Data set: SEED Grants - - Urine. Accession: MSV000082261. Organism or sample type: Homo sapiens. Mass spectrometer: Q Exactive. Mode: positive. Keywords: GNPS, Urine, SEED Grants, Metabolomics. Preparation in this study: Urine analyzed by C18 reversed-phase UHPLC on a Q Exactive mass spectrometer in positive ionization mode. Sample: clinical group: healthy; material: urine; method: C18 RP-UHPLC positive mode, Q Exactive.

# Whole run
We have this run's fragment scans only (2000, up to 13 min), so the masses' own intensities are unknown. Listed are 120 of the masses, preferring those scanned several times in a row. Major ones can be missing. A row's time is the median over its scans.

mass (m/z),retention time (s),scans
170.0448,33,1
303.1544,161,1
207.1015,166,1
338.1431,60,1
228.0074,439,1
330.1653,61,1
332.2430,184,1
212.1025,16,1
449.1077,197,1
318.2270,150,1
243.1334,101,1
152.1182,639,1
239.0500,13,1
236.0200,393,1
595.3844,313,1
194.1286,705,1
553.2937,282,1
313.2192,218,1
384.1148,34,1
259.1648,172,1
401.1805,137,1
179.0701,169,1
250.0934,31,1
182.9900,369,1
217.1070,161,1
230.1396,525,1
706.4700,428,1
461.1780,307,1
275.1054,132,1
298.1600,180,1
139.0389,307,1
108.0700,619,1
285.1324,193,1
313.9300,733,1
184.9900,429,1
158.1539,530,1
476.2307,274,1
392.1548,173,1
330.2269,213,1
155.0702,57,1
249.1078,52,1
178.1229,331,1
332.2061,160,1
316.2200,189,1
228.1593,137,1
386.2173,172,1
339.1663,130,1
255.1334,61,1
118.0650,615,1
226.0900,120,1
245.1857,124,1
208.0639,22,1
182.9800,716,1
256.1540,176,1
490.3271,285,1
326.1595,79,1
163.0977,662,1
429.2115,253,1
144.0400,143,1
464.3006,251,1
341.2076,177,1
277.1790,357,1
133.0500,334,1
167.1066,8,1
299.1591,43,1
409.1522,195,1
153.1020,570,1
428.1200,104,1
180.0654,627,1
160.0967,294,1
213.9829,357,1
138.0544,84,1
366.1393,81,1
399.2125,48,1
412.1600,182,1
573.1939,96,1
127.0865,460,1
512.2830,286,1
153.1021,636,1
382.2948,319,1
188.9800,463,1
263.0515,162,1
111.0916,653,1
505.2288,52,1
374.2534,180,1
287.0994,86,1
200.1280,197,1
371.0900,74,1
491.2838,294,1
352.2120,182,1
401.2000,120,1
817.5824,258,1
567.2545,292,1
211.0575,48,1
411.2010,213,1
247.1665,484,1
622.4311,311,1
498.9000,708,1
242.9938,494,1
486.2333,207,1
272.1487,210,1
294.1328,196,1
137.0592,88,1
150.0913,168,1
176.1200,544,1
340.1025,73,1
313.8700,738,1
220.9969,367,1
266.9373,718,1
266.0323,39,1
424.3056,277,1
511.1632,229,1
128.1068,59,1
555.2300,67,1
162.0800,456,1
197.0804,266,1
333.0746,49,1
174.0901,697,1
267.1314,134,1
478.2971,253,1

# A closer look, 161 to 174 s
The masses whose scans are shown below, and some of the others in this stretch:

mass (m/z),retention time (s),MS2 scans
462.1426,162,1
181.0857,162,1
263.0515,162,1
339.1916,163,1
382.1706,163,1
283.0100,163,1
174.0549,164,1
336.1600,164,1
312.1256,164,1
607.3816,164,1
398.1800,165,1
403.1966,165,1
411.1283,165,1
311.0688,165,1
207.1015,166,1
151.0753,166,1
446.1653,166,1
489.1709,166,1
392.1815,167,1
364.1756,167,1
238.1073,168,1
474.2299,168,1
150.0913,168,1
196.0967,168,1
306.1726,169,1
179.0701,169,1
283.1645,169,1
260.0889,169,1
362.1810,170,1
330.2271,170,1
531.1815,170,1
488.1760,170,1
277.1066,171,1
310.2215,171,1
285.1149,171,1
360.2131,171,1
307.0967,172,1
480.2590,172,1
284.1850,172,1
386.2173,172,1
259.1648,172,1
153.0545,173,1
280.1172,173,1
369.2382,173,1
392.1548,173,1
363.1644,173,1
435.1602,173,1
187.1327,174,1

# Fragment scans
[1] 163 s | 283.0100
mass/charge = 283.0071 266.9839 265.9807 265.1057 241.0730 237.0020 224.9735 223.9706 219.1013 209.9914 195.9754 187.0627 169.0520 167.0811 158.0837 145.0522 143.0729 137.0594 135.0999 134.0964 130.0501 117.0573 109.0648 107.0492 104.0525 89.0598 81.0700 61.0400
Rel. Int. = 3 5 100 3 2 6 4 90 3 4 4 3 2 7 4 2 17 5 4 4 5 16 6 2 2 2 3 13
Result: Tentative composition C11H12BrN2O2+. Confidence 0.80.
Peak assignments:
- m/z 109.0648 C7H9O+
- m/z 117.0573 C8H7N+•
- m/z 134.0964 C9H12N+
- m/z 137.0594 C8H9O2+
- m/z 143.0729 C10H9N+•
- m/z 167.0811 C8H11N2O2+
- m/z 223.9706 C9H7BrNO+
- m/z 237.0020 C10H10BrN2+
- m/z 265.9807 C11H9BrNO2+
- m/z 283.0071 C11H12BrN2O2+ precursor

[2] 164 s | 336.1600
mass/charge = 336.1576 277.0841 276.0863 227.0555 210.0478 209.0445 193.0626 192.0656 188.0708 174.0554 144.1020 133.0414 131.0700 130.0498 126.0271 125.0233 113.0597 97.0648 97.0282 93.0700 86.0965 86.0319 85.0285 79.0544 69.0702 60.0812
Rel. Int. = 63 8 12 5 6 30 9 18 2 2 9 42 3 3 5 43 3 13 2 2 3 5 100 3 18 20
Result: Low-mass fragments fit 144.1020 C7H14NO2+, 125.0233 C6H5O3+, 97.0648 C6H9O+, 85.0285 C4H5O2+, 69.0702 C5H9+, 60.0812 C3H10N+.

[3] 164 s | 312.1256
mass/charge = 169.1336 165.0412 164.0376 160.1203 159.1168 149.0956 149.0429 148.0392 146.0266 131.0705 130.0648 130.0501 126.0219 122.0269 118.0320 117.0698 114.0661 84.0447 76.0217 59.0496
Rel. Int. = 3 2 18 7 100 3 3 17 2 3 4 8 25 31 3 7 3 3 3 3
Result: Tentative composition C15H22NO4S+. Confidence 0.59.
Peak assignments:
- m/z 117.0698 C9H9+
- m/z 122.0269 C3H8NO2S+
- m/z 126.0219 C2H8NO3S+
- m/z 130.0501 C5H8NO3+
- m/z 148.0392 C8H6NO2+
- m/z 159.1168 C12H15+
- m/z 164.0376 C5H10NO3S+

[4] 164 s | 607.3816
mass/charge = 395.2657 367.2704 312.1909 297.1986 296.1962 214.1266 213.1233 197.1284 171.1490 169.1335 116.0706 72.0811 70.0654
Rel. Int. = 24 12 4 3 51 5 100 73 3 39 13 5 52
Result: Tentatively CC(C)C(NC(=O)C1CCCN1)C(=O)NC(C(=O)NC(C(=O)N1CCCC1C(=O)N1CCCC1C(=O)O)C(C)C)C(C)C or a related isomer (C30H50N6O7, [M+H]+). Confidence 0.62. Likely class: Polypeptides.
Peak assignments:
- m/z 70.0654 C4H8N+
- m/z 72.0811 C4H10N+
- m/z 116.0706 C5H10NO2+
- m/z 169.1335 C9H17N2O+
- m/z 197.1284 C10H17N2O2+
- m/z 213.1233 C10H17N2O3+
- m/z 296.1962 C15H26N3O3+
- m/z 312.1909 C15H26N3O4+
- m/z 395.2657 C20H35N4O4+

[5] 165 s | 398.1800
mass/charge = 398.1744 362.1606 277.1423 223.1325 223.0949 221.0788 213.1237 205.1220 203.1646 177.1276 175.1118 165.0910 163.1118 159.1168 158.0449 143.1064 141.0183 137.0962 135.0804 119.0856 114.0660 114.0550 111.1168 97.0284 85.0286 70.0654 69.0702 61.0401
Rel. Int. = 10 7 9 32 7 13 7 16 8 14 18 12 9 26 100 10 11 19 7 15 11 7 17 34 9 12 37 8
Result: Tentative composition C19H28NO8+. A better scan would help confirm this. Confidence 0.89.
Peak assignments:
- m/z 69.0702 C5H9+
- m/z 70.0654 C4H8N+
- m/z 85.0286 C4H5O2+
- m/z 97.0284 C5H5O2+
- m/z 111.1168 C8H15+
- m/z 114.0550 C5H8NO2+
- m/z 119.0856 C9H11+
- m/z 135.0804 C9H11O+
- m/z 137.0962 C9H13O+
- m/z 141.0183 C6H5O4+
- m/z 143.1064 C8H15O2+
- m/z 158.0449 C6H8NO4+
- m/z 159.1168 C12H15+
- m/z 163.1118 C11H15O+
- m/z 165.0910 C10H13O2+
- m/z 175.1118 C12H15O+
- m/z 177.1276 C12H17O+
- m/z 203.1646 C11H23O3+
- m/z 205.1220 C13H17O2+
- m/z 223.1325 C13H19O3+
- m/z 277.1423 C16H21O4+
- m/z 362.1606 C19H24NO6+

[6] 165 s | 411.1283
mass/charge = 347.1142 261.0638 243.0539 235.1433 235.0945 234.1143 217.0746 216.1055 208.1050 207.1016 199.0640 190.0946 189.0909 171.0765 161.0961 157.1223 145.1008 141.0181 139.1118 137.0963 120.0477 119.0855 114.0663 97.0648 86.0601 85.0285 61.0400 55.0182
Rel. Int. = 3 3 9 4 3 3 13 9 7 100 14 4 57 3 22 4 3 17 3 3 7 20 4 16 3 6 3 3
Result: Tentative composition C19H23O10+. A better scan would help confirm this. Confidence 0.88.
Peak assignments:
- m/z 85.0285 C4H5O2+
- m/z 97.0648 C6H9O+
- m/z 119.0855 C9H11+
- m/z 141.0181 C6H5O4+
- m/z 157.1223 C9H17O2+
- m/z 161.0961 C11H13O+
- m/z 189.0909 C12H13O2+
- m/z 207.1016 C12H15O3+

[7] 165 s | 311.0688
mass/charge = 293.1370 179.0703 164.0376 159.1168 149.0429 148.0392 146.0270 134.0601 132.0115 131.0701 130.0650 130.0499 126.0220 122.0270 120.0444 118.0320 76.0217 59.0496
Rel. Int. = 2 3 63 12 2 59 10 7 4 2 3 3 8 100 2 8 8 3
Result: Ion C13H15N2O5S+, likely [M+H]+ of C13H14N2O5S; structure open. Confidence 0.97. Likely class: Carboxylic acids and derivatives.
Peak assignments:
- m/z 76.0217 C2H6NS+
- m/z 118.0320 C4H8NOS+
- m/z 122.0270 C3H8NO2S+
- m/z 126.0220 C2H8NO3S+
- m/z 134.0601 C8H8NO+
- m/z 146.0270 C5H8NO2S+
- m/z 148.0392 C8H6NO2+
- m/z 159.1168 C12H15+
- m/z 164.0376 C5H10NO3S+

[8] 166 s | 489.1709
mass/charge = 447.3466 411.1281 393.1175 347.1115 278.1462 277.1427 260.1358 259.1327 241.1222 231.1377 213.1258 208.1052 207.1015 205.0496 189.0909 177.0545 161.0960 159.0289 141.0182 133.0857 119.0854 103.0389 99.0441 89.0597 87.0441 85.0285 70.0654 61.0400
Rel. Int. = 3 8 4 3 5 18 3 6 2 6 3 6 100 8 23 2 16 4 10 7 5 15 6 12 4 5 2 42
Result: Formula candidates: C20H29N2O12+, score 0.84. The first would be C20H28N2O12 as [M+H]+. If C20H29N2O12+: assigned ions: 411.1281 C19H23O10+, 393.1175 C19H21O9+, 277.1427 C16H21O4+, 259.1327 C16H19O3+, 231.1377 C15H19O2+, 207.1015 C12H15O3+, 205.0496 C11H9O4+, 189.0909 C12H13O2+, 161.0960 C11H13O+, 141.0182 C6H5O4+, 133.0857 C6H13O3+, 119.0854 C9H11+, 103.0389 C4H7O3+, 99.0441 C5H7O2+, 89.0597 C4H9O2+, 87.0441 C4H7O2+, 85.0285 C4H5O2+.

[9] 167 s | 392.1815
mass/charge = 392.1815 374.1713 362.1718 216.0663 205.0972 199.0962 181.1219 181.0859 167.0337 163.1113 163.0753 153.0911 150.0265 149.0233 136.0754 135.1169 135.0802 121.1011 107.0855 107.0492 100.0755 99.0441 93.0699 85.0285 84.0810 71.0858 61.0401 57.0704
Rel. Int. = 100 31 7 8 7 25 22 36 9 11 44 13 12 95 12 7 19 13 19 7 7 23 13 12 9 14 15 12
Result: Tentative composition C19H26N3O6+. This spectrum alone may not be enough to confirm it. Confidence 0.70.
Peak assignments:
- m/z 57.0704 C4H9+
- m/z 71.0858 C5H11+
- m/z 84.0810 C5H10N+
- m/z 85.0285 C4H5O2+
- m/z 93.0699 C7H9+
- m/z 99.0441 C5H7O2+
- m/z 100.0755 C5H10NO+
- m/z 107.0492 C7H7O+
- m/z 107.0855 C8H11+
- m/z 121.1011 C9H13+
- m/z 135.0802 C9H11O+
- m/z 135.1169 C10H15+
- m/z 136.0754 C8H10NO+
- m/z 149.0233 C8H5O3+
- m/z 153.0911 C9H13O2+
- m/z 163.0753 C10H11O2+
- m/z 163.1113 C11H15O+
- m/z 167.0337 C8H7O4+
- m/z 181.0859 C10H13O3+
- m/z 181.1219 C11H17O2+
- m/z 199.0962 C10H15O4+
- m/z 205.0972 C11H13N2O2+
- m/z 216.0663 C12H10NO3+
- m/z 362.1718 C18H24N3O5+
- m/z 374.1713 C19H24N3O5+
- m/z 392.1815 C19H26N3O6+ precursor
Candidates for C19H25N3O6 [M+H]+, with the chance of each:
- Phe-Glu-Pro, NC(Cc1ccccc1)C(=O)NC(CCC(=O)O)C(=O)N1CCCC1C(=O)O (15%)
- other (85%)

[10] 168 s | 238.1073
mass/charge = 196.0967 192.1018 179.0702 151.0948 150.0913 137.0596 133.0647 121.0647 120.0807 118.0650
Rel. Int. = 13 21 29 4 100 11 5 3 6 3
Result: C12H15NO4, seen as [M+H]+. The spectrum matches N-Acetyl-O-methyltyrosine, COc1ccc(CC(NC(C)=O)C(=O)O)cc1 (MSI level 2). Class: Carboxylic acids and derivatives.
Peak assignments:
- m/z 121.0647 C8H9O+ methoxybenzyl
- m/z 133.0647 C9H9O+
- m/z 137.0596 C8H9O2+
- m/z 150.0913 C9H12NO+
- m/z 179.0702 C10H11O3+ (*C(Cc1ccc(OC)cc1)C(=O)O)
- m/z 192.1018 C11H14NO2+
- m/z 196.0967 C10H14NO3+

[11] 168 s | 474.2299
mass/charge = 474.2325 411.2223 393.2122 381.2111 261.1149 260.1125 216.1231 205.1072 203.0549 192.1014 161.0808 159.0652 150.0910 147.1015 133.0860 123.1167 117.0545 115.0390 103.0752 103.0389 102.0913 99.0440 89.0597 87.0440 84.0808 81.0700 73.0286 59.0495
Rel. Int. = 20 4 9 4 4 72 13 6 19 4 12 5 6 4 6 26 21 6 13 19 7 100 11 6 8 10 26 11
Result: Formula candidates: C20H37NNaO10+, score 0.24. Low-mass fragments fit 133.0860 C6H13O3+, 123.1167 C9H15+, 117.0545 C5H9O3+, 115.0390 C5H7O3+, 103.0752 C5H11O2+, 103.0389 C4H7O3+, 102.0913 C5H12NO+, 99.0440 C5H7O2+, 89.0597 C4H9O2+, 87.0440 C4H7O2+, 84.0808 C5H10N+, 81.0700 C6H9+, 73.0286 C3H5O2+, 59.0495 C3H7O+.

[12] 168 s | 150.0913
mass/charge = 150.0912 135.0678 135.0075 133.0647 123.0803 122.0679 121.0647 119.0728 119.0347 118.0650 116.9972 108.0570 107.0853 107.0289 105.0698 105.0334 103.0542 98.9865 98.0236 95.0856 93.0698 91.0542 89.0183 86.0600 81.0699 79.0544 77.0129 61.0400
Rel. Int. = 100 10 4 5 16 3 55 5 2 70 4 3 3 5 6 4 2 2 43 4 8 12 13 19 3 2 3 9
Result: Tentative composition C9H12NO+. Possibly formed in the source. Confidence 0.56.
Peak assignments:
- m/z 86.0600 C4H8NO+
- m/z 91.0542 C7H7+
- m/z 93.0698 C7H9+
- m/z 95.0856 C7H11+
- m/z 105.0334 C7H5O+
- m/z 105.0698 C8H9+
- m/z 107.0853 C8H11+
- m/z 118.0650 C8H8N+
- m/z 121.0647 C8H9O+
- m/z 123.0803 C8H11O+
- m/z 133.0647 C9H9O+
- m/z 135.0678 C8H9NO+•
- m/z 150.0912 C9H12NO+ precursor

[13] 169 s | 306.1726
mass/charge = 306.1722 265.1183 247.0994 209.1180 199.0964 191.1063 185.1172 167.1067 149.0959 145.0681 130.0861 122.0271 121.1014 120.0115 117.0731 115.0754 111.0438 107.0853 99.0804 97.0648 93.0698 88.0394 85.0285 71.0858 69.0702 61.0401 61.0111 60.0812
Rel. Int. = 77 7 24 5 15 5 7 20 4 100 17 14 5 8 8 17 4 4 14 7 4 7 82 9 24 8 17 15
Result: Ion C14H28NO4S+, likely [M+H]+ of C14H27NO4S; structure open. Confidence 0.79.
Peak assignments:
- m/z 60.0812 C3H10N+
- m/z 61.0111 C2H5S+
- m/z 69.0702 C5H9+
- m/z 71.0858 C5H11+
- m/z 85.0285 C4H5O2+
- m/z 88.0394 C3H6NO2+
- m/z 93.0698 C7H9+
- m/z 97.0648 C6H9O+
- m/z 99.0804 C6H11O+
- m/z 107.0853 C8H11+
- m/z 111.0438 C6H7O2+
- m/z 115.0754 C6H11O2+
- m/z 117.0731 C6H13S+
- m/z 120.0115 C3H6NO2S+
- m/z 121.1014 C9H13+
- m/z 122.0271 C3H8NO2S+
- m/z 130.0861 C6H12NO2+
- m/z 145.0681 C7H13OS+
- m/z 149.0959 C10H13O+
- m/z 167.1067 C10H15O2+
- m/z 185.1172 C10H17O3+
- m/z 191.1063 C12H15O2+
- m/z 199.0964 C10H15O4+
- m/z 209.1180 C12H17O3+
- m/z 247.0994 C11H19O4S+
- m/z 306.1722 C14H28NO4S+ precursor
Candidates for C14H27NO4S [M+H]+, with the chance of each:
- CSCCCCCC(=O)OC(CC(=O)[O-])C[N+](C)(C)C (in silico) (21%)
- other (79%)

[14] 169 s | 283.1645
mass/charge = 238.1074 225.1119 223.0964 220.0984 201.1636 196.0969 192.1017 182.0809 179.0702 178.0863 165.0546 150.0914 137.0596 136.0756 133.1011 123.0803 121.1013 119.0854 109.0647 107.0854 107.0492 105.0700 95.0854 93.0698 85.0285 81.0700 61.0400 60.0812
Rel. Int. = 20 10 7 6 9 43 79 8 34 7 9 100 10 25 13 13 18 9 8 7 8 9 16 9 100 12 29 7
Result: Tentative composition C14H23N2O4+. This ion alone may not settle the call. Confidence 0.57.
Peak assignments:
- m/z 60.0812 C3H10N+
- m/z 81.0700 C6H9+
- m/z 85.0285 C4H5O2+
- m/z 93.0698 C7H9+
- m/z 95.0854 C7H11+
- m/z 105.0700 C8H9+
- m/z 107.0492 C7H7O+
- m/z 107.0854 C8H11+
- m/z 109.0647 C7H9O+
- m/z 119.0854 C9H11+
- m/z 121.1013 C9H13+
- m/z 123.0803 C8H11O+
- m/z 133.1011 C10H13+
- m/z 136.0756 C8H10NO+
- m/z 137.0596 C8H9O2+
- m/z 150.0914 C9H12NO+
- m/z 165.0546 C9H9O3+
- m/z 178.0863 C10H12NO2+
- m/z 179.0702 C10H11O3+
- m/z 182.0809 C9H12NO3+
- m/z 192.1017 C11H14NO2+
- m/z 196.0969 C10H14NO3+
- m/z 223.0964 C12H15O4+
- m/z 225.1119 C12H17O4+
- m/z 238.1074 C12H16NO4+

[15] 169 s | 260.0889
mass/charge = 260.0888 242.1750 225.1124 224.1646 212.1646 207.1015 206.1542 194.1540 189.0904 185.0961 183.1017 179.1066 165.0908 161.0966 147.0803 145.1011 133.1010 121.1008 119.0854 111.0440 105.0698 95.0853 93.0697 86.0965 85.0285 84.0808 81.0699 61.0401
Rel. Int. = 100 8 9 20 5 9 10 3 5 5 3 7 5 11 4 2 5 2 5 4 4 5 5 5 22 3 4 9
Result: Appears at about the same time as scan 10, and together they fit one molecule, C12H15NO4, as [M+H]+ there and [M+Na]+ here. The ion is then C12H15NNaO4+.
Peak assignments:
- m/z 81.0699 C6H9+
- m/z 84.0808 C5H10N+
- m/z 85.0285 C4H5O2+
- m/z 86.0965 C5H12N+
- m/z 93.0697 C7H9+
- m/z 95.0853 C7H11+
- m/z 105.0698 C8H9+
- m/z 111.0440 C6H7O2+
- m/z 119.0854 C9H11+
- m/z 121.1008 C9H13+
- m/z 133.1010 C10H13+
- m/z 145.1011 C11H13+
- m/z 147.0803 C10H11O+
- m/z 161.0966 C11H13O+
- m/z 165.0908 C10H13O2+
- m/z 179.1066 C11H15O2+
- m/z 183.1017 C10H15O3+
- m/z 189.0904 C12H13O2+
- m/z 207.1015 C12H15O3+
- m/z 260.0888 C12H15NNaO4+ precursor

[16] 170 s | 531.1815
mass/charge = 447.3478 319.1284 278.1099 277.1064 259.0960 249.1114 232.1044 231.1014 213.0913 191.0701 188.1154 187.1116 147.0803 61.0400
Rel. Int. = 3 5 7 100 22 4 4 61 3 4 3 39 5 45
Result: Formula candidates: C22H31N2O13+, score 0.35.

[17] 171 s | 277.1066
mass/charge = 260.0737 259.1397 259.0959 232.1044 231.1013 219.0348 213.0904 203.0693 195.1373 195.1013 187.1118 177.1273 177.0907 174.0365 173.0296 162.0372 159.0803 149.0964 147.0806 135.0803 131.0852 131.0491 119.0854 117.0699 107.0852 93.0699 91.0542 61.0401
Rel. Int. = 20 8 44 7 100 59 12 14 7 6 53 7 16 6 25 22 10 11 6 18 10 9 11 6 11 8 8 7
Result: Ion C15H17O5+, likely [M+H]+ of C15H16O5; structure open. Confidence 0.84.
Peak assignments:
- m/z 91.0542 C7H7+
- m/z 93.0699 C7H9+
- m/z 107.0852 C8H11+
- m/z 117.0699 C9H9+
- m/z 119.0854 C9H11+
- m/z 131.0491 C9H7O+
- m/z 131.0852 C10H11+
- m/z 135.0803 C9H11O+
- m/z 147.0806 C10H11O+
- m/z 149.0964 C10H13O+
- m/z 159.0803 C11H11O+
- m/z 177.0907 C11H13O2+
- m/z 177.1273 C12H17O+
- m/z 187.1118 C13H15O+
- m/z 195.1013 C11H15O3+
- m/z 203.0693 C12H11O3+
- m/z 213.0904 C14H13O2+
- m/z 231.1013 C14H15O3+
- m/z 259.0959 C15H15O4+

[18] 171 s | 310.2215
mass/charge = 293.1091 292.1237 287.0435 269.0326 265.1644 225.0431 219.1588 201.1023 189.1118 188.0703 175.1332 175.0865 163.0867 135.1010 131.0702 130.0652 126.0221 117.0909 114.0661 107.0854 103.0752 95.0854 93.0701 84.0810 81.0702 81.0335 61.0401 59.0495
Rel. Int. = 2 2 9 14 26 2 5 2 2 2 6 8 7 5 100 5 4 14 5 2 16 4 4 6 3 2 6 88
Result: Ion C14H32NO6+, likely [M+NH4]+ of C14H28O6; structure open. A better scan would help confirm this. Confidence 0.78.
Peak assignments:
- m/z 59.0495 C3H7O+
- m/z 95.0854 C7H11+
- m/z 103.0752 C5H11O2+
- m/z 117.0909 C6H13O2+
- m/z 131.0702 C6H11O3+
- m/z 135.1010 C6H15O3+
- m/z 175.1332 C9H19O3+
- m/z 219.1588 C11H23O4+
- m/z 265.1644 C12H25O6+

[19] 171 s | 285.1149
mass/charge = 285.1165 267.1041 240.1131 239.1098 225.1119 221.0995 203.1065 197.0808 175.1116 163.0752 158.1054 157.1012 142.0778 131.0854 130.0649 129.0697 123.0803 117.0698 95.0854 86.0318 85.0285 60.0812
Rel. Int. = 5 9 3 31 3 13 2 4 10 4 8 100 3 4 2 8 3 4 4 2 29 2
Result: Ion C14H21O4S+, likely [M+H]+ of C14H20O4S; structure open. Confidence 0.82.
Peak assignments:
- m/z 85.0285 C4H5O2+
- m/z 95.0854 C7H11+
- m/z 129.0697 C10H9+
- m/z 131.0854 C10H11+
- m/z 157.1012 C12H13+
- m/z 175.1116 C12H15O+
- m/z 197.0808 C10H13O4+
- m/z 221.0995 C13H17OS+
- m/z 239.1098 C13H19O2S+
- m/z 267.1041 C14H19O3S+
- m/z 285.1165 C14H21O4S+ precursor

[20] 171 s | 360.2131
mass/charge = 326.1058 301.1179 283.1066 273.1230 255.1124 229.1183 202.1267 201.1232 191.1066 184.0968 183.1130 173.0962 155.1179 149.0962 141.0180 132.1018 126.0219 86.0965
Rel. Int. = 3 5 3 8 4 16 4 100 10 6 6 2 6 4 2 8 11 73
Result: Tentatively Asp-Ile-Ile, CCC(C)C(NC(=O)C(NC(=O)C(N)CC(=O)O)C(C)CC)C(=O)O or a related isomer (C16H29N3O6, [M+H]+). Confidence 0.51.
Peak assignments:
- m/z 86.0965 C5H12N+
- m/z 132.1018 C6H14NO2+
- m/z 149.0962 C10H13O+
- m/z 155.1179 C8H15N2O+
- m/z 183.1130 C9H15N2O2+
- m/z 184.0968 C9H14NO3+
- m/z 191.1066 C12H15O2+
- m/z 201.1232 C9H17N2O3+
- m/z 229.1183 C10H17N2O4+

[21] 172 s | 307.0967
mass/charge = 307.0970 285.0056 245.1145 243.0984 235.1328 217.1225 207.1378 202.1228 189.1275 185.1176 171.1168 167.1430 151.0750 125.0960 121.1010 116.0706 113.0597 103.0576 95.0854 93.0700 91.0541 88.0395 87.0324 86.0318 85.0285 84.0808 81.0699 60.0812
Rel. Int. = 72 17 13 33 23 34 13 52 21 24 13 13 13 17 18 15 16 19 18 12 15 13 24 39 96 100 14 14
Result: Comes out with scan 19, and the two masses fit one molecule, C14H20O4S, as [M+H]+ there and [M+Na]+ here. Without that clue: Low-mass fragments fit 125.0960 C8H13O+, 121.1010 C9H13+, 116.0706 C5H10NO2+, 113.0597 C6H9O2+, 95.0854 C7H11+, 93.0700 C7H9+, 91.0541 C7H7+, 88.0395 C3H6NO2+, 85.0285 C4H5O2+, 84.0808 C5H10N+, 81.0699 C6H9+, 60.0812 C3H10N+.

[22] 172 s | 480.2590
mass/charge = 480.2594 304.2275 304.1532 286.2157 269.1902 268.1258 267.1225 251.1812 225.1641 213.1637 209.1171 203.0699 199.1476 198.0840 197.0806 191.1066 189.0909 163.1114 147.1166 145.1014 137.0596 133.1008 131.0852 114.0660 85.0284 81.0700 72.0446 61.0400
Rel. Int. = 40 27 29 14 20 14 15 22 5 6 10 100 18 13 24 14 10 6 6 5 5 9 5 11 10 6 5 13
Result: Ion C25H38NO8+, likely [M+H]+ of C25H37NO8; structure open. A better scan would help confirm this. Confidence 0.84.
Peak assignments:
- m/z 72.0446 C3H6NO+
- m/z 81.0700 C6H9+
- m/z 85.0284 C4H5O2+
- m/z 131.0852 C10H11+
- m/z 133.1008 C10H13+
- m/z 137.0596 C8H9O2+
- m/z 145.1014 C11H13+
- m/z 147.1166 C11H15+
- m/z 163.1114 C11H15O+
- m/z 189.0909 C12H13O2+
- m/z 191.1066 C12H15O2+
- m/z 197.0806 C10H13O4+
- m/z 199.1476 C15H19+
- m/z 203.0699 C12H11O3+
- m/z 209.1171 C12H17O3+
- m/z 213.1637 C16H21+
- m/z 225.1641 C17H21+
- m/z 267.1225 C14H19O5+
- m/z 269.1902 C19H25O+
- m/z 286.2157 C19H28NO+
- m/z 304.1532 C17H22NO4+
- m/z 304.2275 C19H30NO2+
- m/z 480.2594 C25H38NO8+ precursor

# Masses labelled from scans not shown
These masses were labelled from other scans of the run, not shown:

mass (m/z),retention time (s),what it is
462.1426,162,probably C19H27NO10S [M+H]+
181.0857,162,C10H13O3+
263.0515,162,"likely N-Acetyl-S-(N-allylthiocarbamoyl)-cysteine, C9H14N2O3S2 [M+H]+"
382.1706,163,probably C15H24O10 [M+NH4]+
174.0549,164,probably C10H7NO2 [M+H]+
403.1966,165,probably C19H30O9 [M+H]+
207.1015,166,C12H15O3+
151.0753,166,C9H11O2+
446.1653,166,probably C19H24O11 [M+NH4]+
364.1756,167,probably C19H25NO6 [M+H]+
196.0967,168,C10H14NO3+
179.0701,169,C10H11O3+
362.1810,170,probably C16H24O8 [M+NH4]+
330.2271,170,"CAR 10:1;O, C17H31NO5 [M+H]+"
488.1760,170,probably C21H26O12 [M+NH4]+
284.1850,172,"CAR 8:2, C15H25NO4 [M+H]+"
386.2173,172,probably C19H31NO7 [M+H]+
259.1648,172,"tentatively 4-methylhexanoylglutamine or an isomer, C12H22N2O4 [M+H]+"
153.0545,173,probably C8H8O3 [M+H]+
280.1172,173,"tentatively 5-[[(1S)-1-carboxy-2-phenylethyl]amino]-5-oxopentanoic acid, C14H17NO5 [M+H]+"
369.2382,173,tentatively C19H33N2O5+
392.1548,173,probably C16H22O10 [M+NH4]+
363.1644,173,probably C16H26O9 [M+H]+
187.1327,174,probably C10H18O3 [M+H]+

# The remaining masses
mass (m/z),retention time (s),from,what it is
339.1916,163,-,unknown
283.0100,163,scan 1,tentatively C11H12BrN2O2+
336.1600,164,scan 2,unknown
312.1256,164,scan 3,tentatively C15H22NO4S+
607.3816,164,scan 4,"tentatively CC(C)C(NC(=O)C1CCCN1)C(=O)NC(C(=O)NC(C(=O)N1CCCC1C(=O)N1CCCC1C(=O)O)C(C)C)C(C)C or an isomer, C30H50N6O7 [M+H]+"
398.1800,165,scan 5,tentatively C19H28NO8+
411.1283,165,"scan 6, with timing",probably [M+H-H2O]+ of the molecule that gives 446.1653 (C19H24O11)
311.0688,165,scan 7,probably C13H14N2O5S [M+H]+
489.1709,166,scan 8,unknown
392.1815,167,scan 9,tentatively C19H26N3O6+
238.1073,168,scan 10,"putatively N-Acetyl-O-methyltyrosine, C12H15NO4 [M+H]+"
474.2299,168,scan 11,unknown
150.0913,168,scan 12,tentatively C9H12NO+
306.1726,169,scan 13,probably C14H27NO4S [M+H]+
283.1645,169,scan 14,tentatively C14H23N2O4+
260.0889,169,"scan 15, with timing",probably [M+Na]+ of the molecule that gives 238.1073 (putatively N-Acetyl-O-methyltyrosine)
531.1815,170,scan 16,unknown
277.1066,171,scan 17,probably C15H16O5 [M+H]+
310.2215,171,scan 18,probably C14H28O6 [M+NH4]+
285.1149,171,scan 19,probably C14H20O4S [M+H]+
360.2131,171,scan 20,"tentatively Asp-Ile-Ile or an isomer, C16H29N3O6 [M+H]+"
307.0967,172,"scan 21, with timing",probably [M+Na]+ of the molecule that gives 285.1149 (C14H20O4S)
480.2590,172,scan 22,probably C25H37NO8 [M+H]+
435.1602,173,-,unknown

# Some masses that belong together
- At 166 s, 2 masses probably come from one molecule, C19H24O11: 446.1653 [M+NH4]+ and 411.1283 [M+H-H2O]+.
- At 168 s, 2 masses probably come from one molecule, putatively N-Acetyl-O-methyltyrosine (C12H15NO4): 238.1073 [M+H]+ and 260.0889 [M+Na]+.
- At 171 s, 2 masses probably come from one molecule, C14H20O4S: 285.1149 [M+H]+ and 307.0967 [M+Na]+.